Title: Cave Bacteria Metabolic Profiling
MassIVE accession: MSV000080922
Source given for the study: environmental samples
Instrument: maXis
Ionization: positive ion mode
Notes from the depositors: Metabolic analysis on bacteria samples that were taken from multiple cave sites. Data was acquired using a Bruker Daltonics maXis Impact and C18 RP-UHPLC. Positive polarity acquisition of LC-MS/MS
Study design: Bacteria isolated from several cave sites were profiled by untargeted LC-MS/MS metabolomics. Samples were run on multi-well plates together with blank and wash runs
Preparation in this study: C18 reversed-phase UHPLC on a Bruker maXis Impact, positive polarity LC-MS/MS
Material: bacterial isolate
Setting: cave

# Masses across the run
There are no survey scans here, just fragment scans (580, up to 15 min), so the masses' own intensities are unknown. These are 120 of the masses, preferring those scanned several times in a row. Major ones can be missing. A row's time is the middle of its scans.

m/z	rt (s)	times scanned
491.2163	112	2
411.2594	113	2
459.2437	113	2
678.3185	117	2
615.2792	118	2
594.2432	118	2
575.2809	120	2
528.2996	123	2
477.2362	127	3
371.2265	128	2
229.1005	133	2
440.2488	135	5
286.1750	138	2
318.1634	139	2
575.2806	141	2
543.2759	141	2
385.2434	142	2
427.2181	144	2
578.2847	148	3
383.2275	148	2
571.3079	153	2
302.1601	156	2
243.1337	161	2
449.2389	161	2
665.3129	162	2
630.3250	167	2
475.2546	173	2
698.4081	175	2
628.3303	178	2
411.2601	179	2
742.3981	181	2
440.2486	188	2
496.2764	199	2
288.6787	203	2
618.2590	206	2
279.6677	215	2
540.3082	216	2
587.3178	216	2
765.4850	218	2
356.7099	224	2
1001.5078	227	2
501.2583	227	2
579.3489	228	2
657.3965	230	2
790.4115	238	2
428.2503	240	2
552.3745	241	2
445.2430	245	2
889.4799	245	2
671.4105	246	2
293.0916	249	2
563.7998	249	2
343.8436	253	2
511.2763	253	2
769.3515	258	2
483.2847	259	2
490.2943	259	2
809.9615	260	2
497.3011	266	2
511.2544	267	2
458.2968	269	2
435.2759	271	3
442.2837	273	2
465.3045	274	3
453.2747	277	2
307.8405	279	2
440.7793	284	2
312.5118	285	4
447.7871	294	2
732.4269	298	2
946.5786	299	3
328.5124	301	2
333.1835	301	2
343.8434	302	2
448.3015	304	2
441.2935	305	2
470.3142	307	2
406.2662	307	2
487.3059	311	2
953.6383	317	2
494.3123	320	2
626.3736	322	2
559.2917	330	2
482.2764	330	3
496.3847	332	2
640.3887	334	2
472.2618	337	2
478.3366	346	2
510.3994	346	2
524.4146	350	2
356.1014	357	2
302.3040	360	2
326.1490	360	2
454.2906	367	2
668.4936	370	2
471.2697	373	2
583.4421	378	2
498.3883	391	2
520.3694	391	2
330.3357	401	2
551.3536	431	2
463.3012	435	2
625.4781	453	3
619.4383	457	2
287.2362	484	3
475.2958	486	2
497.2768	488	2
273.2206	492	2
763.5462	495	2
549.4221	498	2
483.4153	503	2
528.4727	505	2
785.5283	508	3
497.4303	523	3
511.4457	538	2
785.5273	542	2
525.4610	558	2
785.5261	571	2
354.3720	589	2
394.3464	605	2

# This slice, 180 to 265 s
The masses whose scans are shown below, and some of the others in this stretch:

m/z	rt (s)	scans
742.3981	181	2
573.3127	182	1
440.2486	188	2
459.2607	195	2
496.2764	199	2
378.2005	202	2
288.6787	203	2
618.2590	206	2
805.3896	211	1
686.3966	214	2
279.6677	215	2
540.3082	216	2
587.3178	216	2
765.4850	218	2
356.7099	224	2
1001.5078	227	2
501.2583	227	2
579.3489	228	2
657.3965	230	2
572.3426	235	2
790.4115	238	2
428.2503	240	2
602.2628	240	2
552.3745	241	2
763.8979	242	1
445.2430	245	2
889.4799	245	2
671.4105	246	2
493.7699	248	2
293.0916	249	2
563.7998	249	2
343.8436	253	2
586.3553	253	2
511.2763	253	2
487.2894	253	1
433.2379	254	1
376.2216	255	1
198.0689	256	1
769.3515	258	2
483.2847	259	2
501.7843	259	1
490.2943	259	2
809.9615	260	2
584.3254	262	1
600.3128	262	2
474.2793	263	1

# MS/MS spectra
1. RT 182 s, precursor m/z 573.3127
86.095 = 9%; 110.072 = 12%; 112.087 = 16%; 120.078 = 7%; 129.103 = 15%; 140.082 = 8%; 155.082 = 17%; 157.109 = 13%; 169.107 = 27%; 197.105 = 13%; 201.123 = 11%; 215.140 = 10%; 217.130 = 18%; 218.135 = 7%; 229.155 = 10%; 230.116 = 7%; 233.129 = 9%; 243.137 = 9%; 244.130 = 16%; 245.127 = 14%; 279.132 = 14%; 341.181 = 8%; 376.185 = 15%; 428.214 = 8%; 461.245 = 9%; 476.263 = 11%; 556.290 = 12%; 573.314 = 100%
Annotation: Likely formula C27H40N8O6 ([M+H]+, ion C27H41N8O6+). (p = 0.84). Likely class: Polypeptides. This scan alone may not settle the call.
Annotated peaks: 86.095: C5H12N+; 110.072: C5H8N3+; 112.087: C5H10N3+; 129.103: C6H13N2O+; 140.082: C6H10N3O+; 155.082: C7H11N2O2+; 157.109: C6H13N4O+; 201.123: C9H17N2O3+; 215.140: C10H19N2O3+; 217.130: C8H17N4O3+; 229.155: C11H21N2O3+; 233.129: C13H17N2O2+; 376.185: C19H26N3O5+; 476.263: C22H34N7O5+ (C5H7NO lost); 556.290: C27H38N7O6+ (NH3 lost); 573.314: precursor

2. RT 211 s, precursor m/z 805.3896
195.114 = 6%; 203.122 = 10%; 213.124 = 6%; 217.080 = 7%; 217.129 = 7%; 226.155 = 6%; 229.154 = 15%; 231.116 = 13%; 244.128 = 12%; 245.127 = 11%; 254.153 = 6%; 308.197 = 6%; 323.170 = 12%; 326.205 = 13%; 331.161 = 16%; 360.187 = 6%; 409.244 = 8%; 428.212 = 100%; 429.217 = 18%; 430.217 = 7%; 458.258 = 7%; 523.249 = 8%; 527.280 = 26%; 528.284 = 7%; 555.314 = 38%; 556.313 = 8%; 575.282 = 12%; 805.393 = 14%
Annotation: Tentative composition C37H57N8O10S+. (p = 0.56).
Annotated peaks: 203.122: C9H19N2OS+; 217.129: C8H17N4O3+; 226.155: C11H20N3O2+; 805.393: precursor

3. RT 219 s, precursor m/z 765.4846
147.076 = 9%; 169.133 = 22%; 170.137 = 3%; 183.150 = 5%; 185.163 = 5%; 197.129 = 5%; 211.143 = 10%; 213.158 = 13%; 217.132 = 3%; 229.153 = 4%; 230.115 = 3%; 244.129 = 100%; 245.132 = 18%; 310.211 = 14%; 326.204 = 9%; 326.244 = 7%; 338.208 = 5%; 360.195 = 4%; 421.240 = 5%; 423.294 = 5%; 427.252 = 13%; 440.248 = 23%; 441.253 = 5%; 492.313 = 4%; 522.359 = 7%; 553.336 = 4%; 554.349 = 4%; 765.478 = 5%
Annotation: Likely formula C37H64N8O9 ([M+H]+, ion C37H65N8O9+). (p = 0.74).
Annotated peaks: 147.076: C5H11N2O3+; 169.133: C9H17N2O+; 183.150: C10H19N2O+; 197.129: C10H17N2O2+; 326.244: C17H32N3O3+

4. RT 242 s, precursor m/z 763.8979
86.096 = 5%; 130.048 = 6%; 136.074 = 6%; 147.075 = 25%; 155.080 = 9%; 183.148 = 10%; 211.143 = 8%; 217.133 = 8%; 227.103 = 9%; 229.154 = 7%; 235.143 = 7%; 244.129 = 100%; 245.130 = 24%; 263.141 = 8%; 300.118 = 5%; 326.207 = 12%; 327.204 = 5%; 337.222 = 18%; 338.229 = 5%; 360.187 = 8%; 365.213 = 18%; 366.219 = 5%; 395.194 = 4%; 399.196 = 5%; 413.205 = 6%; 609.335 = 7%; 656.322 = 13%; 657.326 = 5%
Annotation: Fragments with one fitting formula: 147.075 C5H11N2O3+, 86.096 C5H12N+. No confident formula. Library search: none.

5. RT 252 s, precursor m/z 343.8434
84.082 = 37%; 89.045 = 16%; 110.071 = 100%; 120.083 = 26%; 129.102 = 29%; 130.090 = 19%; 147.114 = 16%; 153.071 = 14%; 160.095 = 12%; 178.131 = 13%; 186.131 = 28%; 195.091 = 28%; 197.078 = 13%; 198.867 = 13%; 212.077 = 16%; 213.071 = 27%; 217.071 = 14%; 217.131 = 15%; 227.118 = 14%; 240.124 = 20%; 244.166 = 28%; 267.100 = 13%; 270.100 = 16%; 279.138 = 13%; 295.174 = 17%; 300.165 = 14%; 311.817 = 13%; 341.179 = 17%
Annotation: Losses from the precursor: CH4O to 311.817. Fragments with one fitting formula: 84.082 C5H10N+. Commonly read as 84.082 (lysine or pipecolate immonium), though other structures fit. No confident formula. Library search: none.

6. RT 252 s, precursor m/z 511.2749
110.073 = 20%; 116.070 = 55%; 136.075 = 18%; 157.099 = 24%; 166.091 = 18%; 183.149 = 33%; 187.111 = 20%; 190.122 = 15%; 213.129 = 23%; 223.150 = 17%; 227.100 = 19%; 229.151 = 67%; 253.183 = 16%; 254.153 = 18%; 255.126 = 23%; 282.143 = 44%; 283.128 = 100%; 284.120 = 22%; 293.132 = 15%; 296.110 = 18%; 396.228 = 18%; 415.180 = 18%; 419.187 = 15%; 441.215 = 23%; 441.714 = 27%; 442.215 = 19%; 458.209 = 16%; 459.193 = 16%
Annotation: Tentative composition C24H39N4O8+. This scan alone may not settle the call. (p = 0.67).
Annotated peaks: 116.070: C5H10NO2+; 136.075: C8H10NO+; 157.099: C7H13N2O2+; 183.149: C10H19N2O+; 187.111: C13H15O+; 190.122: C12H16NO+; 213.129: C15H17O+; 223.150: C17H19+; 293.132: C11H21N2O7+; 396.228: C23H30N3O3+; 415.180: C17H27N4O8+ (C7H12 lost); 441.215: C23H29N4O5+; 442.215: C20H32N3O8+ (C4H7N lost)

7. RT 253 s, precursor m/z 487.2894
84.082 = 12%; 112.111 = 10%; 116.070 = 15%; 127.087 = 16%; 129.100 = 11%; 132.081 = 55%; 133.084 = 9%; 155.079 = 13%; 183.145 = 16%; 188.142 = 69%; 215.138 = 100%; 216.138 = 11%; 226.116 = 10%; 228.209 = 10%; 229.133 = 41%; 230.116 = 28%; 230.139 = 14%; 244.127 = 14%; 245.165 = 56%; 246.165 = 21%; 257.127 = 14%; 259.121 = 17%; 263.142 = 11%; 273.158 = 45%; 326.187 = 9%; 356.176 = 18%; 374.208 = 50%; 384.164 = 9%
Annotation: Likely formula C26H38N4O5 ([M+H]+, ion C26H39N4O5+). This scan alone may not settle the call. (p = 0.72).
Annotated peaks: 84.082: C5H10N+; 112.111: C7H14N+; 116.070: C5H10NO2+; 127.087: C6H11N2O+; 129.100: C6H13N2O+; 132.081: C9H10N+; 188.142: C13H18N+; 215.138: C10H19N2O3+; 228.209: C12H26N3O+; 229.133: C14H17N2O+; 230.139: C11H20NO4+; 244.127: C10H18N3O4+; 245.165: C15H21N2O+; 326.187: C19H24N3O2+; 356.176: C23H22N3O+

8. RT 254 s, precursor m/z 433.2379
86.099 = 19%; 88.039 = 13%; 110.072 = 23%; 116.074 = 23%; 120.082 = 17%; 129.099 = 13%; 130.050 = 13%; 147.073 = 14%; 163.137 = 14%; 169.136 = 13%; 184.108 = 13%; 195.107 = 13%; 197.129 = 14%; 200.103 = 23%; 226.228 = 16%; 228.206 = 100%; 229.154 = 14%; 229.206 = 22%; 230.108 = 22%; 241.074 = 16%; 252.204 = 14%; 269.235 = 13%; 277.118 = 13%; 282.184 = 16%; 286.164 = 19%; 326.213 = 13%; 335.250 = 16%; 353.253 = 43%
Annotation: Fragments with one fitting formula: 88.039 C3H6NO2+. No confident formula. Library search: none.

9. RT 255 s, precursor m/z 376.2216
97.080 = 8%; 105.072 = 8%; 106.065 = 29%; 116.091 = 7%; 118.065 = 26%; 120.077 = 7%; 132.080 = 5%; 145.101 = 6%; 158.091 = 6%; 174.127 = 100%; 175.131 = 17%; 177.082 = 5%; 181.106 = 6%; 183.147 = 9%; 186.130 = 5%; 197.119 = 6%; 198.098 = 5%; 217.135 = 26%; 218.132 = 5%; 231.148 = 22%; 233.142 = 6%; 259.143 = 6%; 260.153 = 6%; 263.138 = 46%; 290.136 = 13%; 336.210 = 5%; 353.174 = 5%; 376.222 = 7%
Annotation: Tentative composition C20H30N3O4+. This scan alone may not settle the call. (p = 0.86).
Annotated peaks: 106.065: C7H8N+; 118.065: C8H8N+; 120.077: C3H10N3O2+; 132.080: C9H10N+; 145.101: C11H13+; 158.091: C6H12N3O2+; 174.127: C12H16N+; 217.135: C13H17N2O+; 231.148: C14H19N2O+; 259.143: C15H19N2O2+; 263.138: C14H19N2O3+; 290.136: C16H20NO4+ (C4H10N2 lost); 376.222: precursor

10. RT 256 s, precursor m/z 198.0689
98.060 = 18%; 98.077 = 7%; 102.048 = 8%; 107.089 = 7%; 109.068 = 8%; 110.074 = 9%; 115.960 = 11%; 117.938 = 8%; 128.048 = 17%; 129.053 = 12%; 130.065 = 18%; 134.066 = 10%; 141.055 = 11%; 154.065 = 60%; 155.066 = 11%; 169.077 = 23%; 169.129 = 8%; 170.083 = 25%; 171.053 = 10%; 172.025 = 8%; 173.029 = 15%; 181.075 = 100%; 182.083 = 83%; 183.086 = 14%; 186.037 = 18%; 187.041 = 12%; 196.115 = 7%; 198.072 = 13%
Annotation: No confident formula. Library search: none.

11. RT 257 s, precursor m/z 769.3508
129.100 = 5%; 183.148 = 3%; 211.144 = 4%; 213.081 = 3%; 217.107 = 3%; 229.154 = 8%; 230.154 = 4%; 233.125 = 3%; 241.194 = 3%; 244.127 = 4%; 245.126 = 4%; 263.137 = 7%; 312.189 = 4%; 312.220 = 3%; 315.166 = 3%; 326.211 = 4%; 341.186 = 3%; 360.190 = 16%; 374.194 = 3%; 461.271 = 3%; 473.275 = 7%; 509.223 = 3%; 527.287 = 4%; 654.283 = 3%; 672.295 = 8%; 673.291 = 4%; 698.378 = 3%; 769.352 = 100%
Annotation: Likely formula C39H50N6O9 ([M+Na]+, ion C39H50N6NaO9+). Another ion of the same compound would help confirm this. (p = 0.90).
Annotated peaks: 213.081: C4H13N4O6+; 769.352: precursor

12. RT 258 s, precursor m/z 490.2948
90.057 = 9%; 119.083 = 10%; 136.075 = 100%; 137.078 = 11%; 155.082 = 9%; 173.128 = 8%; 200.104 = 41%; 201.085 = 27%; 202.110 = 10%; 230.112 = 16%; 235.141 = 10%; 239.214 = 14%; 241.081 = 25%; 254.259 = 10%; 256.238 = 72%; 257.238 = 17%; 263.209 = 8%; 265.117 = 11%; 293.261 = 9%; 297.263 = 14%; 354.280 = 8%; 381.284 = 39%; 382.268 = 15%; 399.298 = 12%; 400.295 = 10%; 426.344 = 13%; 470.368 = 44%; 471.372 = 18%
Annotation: Fragments with one fitting formula: 90.057 C3H8NO2+. No confident formula. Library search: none.

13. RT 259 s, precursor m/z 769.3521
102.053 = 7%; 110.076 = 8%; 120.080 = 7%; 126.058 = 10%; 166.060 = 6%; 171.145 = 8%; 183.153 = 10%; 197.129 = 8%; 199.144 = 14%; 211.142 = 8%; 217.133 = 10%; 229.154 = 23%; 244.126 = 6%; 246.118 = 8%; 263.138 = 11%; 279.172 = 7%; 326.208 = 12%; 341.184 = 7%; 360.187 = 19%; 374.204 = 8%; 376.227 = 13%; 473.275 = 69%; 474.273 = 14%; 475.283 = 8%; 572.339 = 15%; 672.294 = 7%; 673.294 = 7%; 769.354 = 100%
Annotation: Likely formula C39H50N6O9 ([M+Na]+, ion C39H50N6NaO9+). Another ion of the same compound would help confirm this. (p = 0.86).
Annotated peaks: 120.080: C8H10N+; 769.354: precursor

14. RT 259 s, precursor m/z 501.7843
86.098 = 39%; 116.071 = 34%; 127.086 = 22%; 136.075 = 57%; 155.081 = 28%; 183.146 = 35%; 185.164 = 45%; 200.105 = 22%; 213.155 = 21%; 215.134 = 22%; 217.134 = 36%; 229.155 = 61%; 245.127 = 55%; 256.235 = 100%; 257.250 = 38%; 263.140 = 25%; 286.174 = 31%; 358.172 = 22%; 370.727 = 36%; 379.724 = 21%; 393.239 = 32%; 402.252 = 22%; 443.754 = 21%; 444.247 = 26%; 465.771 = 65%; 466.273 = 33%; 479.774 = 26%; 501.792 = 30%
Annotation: Fragments with one fitting formula: 116.071 C5H10NO2+, 86.098 C5H12N+. Commonly read as 86.098 (leucine or isoleucine immonium), though other structures fit. No confident formula. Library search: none.

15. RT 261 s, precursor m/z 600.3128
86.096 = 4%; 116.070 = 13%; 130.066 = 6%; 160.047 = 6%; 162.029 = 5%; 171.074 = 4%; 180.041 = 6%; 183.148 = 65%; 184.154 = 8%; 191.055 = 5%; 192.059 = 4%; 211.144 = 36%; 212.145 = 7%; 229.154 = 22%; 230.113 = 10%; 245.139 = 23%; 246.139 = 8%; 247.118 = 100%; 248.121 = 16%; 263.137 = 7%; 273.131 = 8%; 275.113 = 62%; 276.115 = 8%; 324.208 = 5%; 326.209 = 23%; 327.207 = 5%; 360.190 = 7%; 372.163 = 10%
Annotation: Tentative composition C29H42N7O7+. (p = 0.62).
Annotated peaks: 86.096: C5H12N+; 130.066: C9H8N+; 162.029: C7H4N3O2+; 180.041: C7H6N3O3+; 183.148: C10H19N2O+; 211.144: C11H19N2O2+; 229.154: C11H21N2O3+; 324.208: C20H26N3O+; 327.207: C20H27N2O2+

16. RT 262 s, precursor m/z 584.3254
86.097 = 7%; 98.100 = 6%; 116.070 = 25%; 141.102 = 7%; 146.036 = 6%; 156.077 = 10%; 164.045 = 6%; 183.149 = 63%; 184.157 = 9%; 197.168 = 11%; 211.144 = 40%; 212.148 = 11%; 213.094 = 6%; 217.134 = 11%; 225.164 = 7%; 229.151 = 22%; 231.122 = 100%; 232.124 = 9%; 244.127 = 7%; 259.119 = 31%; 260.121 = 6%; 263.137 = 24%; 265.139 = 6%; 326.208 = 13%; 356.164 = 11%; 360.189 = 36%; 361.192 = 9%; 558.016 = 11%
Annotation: Fragments with one fitting formula: 116.070 C5H10NO2+, 86.097 C5H12N+. No confident formula. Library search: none.

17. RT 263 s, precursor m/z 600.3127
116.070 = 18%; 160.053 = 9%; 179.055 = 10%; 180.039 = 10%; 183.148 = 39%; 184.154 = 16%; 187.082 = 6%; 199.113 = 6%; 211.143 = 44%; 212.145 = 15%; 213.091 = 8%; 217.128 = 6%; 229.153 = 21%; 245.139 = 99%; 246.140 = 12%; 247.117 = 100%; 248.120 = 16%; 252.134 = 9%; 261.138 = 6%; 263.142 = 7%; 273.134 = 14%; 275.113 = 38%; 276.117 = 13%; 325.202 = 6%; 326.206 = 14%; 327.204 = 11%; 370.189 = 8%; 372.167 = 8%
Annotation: Tentative composition C29H42N7O7+. (p = 0.62).
Annotated peaks: 116.070: C5H10NO2+; 183.148: C10H19N2O+; 187.082: C6H11N4O3+; 199.113: C14H15O+; 211.143: C11H19N2O2+; 213.091: C14H13O2+; 229.153: C11H21N2O3+; 252.134: C12H18N3O3+

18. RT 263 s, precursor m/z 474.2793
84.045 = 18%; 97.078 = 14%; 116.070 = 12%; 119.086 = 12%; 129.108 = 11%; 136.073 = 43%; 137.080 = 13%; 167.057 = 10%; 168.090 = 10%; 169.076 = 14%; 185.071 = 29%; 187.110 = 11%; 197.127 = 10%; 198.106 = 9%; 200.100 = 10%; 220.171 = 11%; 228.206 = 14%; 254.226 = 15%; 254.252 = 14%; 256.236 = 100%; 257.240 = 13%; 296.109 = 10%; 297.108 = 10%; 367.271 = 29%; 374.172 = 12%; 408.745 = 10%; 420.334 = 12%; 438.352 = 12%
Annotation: Fragments with one fitting formula: 116.070 C5H10NO2+, 97.078 C5H9N2+. No confident formula. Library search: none.

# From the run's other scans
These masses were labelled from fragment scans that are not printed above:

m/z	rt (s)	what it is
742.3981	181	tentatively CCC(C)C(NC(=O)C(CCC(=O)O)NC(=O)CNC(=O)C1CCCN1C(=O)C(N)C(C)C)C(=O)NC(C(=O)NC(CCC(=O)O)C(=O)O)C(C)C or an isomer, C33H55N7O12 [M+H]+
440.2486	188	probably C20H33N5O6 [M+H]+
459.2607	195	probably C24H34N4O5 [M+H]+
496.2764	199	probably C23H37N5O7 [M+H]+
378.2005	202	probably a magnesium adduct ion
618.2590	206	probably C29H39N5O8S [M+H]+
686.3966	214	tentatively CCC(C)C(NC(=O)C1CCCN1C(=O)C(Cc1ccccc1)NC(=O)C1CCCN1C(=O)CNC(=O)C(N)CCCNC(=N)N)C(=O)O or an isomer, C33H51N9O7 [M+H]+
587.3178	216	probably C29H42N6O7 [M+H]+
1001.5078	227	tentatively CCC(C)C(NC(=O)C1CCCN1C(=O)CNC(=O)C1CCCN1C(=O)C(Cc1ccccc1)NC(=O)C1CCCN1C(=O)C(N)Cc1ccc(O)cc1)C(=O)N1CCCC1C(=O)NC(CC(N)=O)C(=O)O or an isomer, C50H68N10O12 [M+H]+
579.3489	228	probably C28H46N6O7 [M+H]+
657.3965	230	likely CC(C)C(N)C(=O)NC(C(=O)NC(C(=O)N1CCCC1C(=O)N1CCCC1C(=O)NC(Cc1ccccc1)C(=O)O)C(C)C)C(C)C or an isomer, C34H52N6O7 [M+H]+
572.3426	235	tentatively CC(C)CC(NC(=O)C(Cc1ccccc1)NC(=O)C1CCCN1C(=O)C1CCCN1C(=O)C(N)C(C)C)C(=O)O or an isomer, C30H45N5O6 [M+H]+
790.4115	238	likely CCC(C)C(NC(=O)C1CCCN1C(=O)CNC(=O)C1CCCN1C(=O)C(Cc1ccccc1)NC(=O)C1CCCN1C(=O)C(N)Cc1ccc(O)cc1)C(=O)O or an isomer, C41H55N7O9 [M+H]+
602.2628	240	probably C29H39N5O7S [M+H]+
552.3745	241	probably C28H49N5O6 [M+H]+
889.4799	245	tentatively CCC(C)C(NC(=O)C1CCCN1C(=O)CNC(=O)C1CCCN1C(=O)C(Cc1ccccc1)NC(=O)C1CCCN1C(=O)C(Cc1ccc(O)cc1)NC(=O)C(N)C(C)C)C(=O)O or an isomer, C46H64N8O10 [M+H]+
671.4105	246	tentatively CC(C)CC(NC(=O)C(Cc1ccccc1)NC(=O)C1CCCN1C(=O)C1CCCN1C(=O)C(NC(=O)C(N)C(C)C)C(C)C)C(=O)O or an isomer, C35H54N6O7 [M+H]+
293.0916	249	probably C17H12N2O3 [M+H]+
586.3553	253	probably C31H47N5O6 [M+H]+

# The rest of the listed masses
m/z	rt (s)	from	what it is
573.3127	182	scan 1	probably C27H40N8O6 [M+H]+
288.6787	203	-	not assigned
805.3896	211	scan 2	tentatively C37H57N8O10S+
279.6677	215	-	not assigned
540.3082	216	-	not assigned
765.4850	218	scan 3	probably C37H64N8O9 [M+H]+
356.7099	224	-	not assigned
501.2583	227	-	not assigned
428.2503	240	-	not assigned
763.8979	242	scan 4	not assigned
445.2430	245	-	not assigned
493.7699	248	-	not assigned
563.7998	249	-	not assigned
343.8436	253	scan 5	not assigned
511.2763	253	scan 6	tentatively C24H39N4O8+
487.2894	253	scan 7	probably C26H38N4O5 [M+H]+
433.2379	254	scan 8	not assigned
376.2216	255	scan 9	tentatively C20H30N3O4+
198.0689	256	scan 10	not assigned
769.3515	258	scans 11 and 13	probably C39H50N6O9 [M+Na]+
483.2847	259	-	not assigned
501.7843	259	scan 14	not assigned
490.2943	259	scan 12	not assigned
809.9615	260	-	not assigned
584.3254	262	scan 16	not assigned
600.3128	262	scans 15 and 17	tentatively C29H42N7O7+
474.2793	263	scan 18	not assigned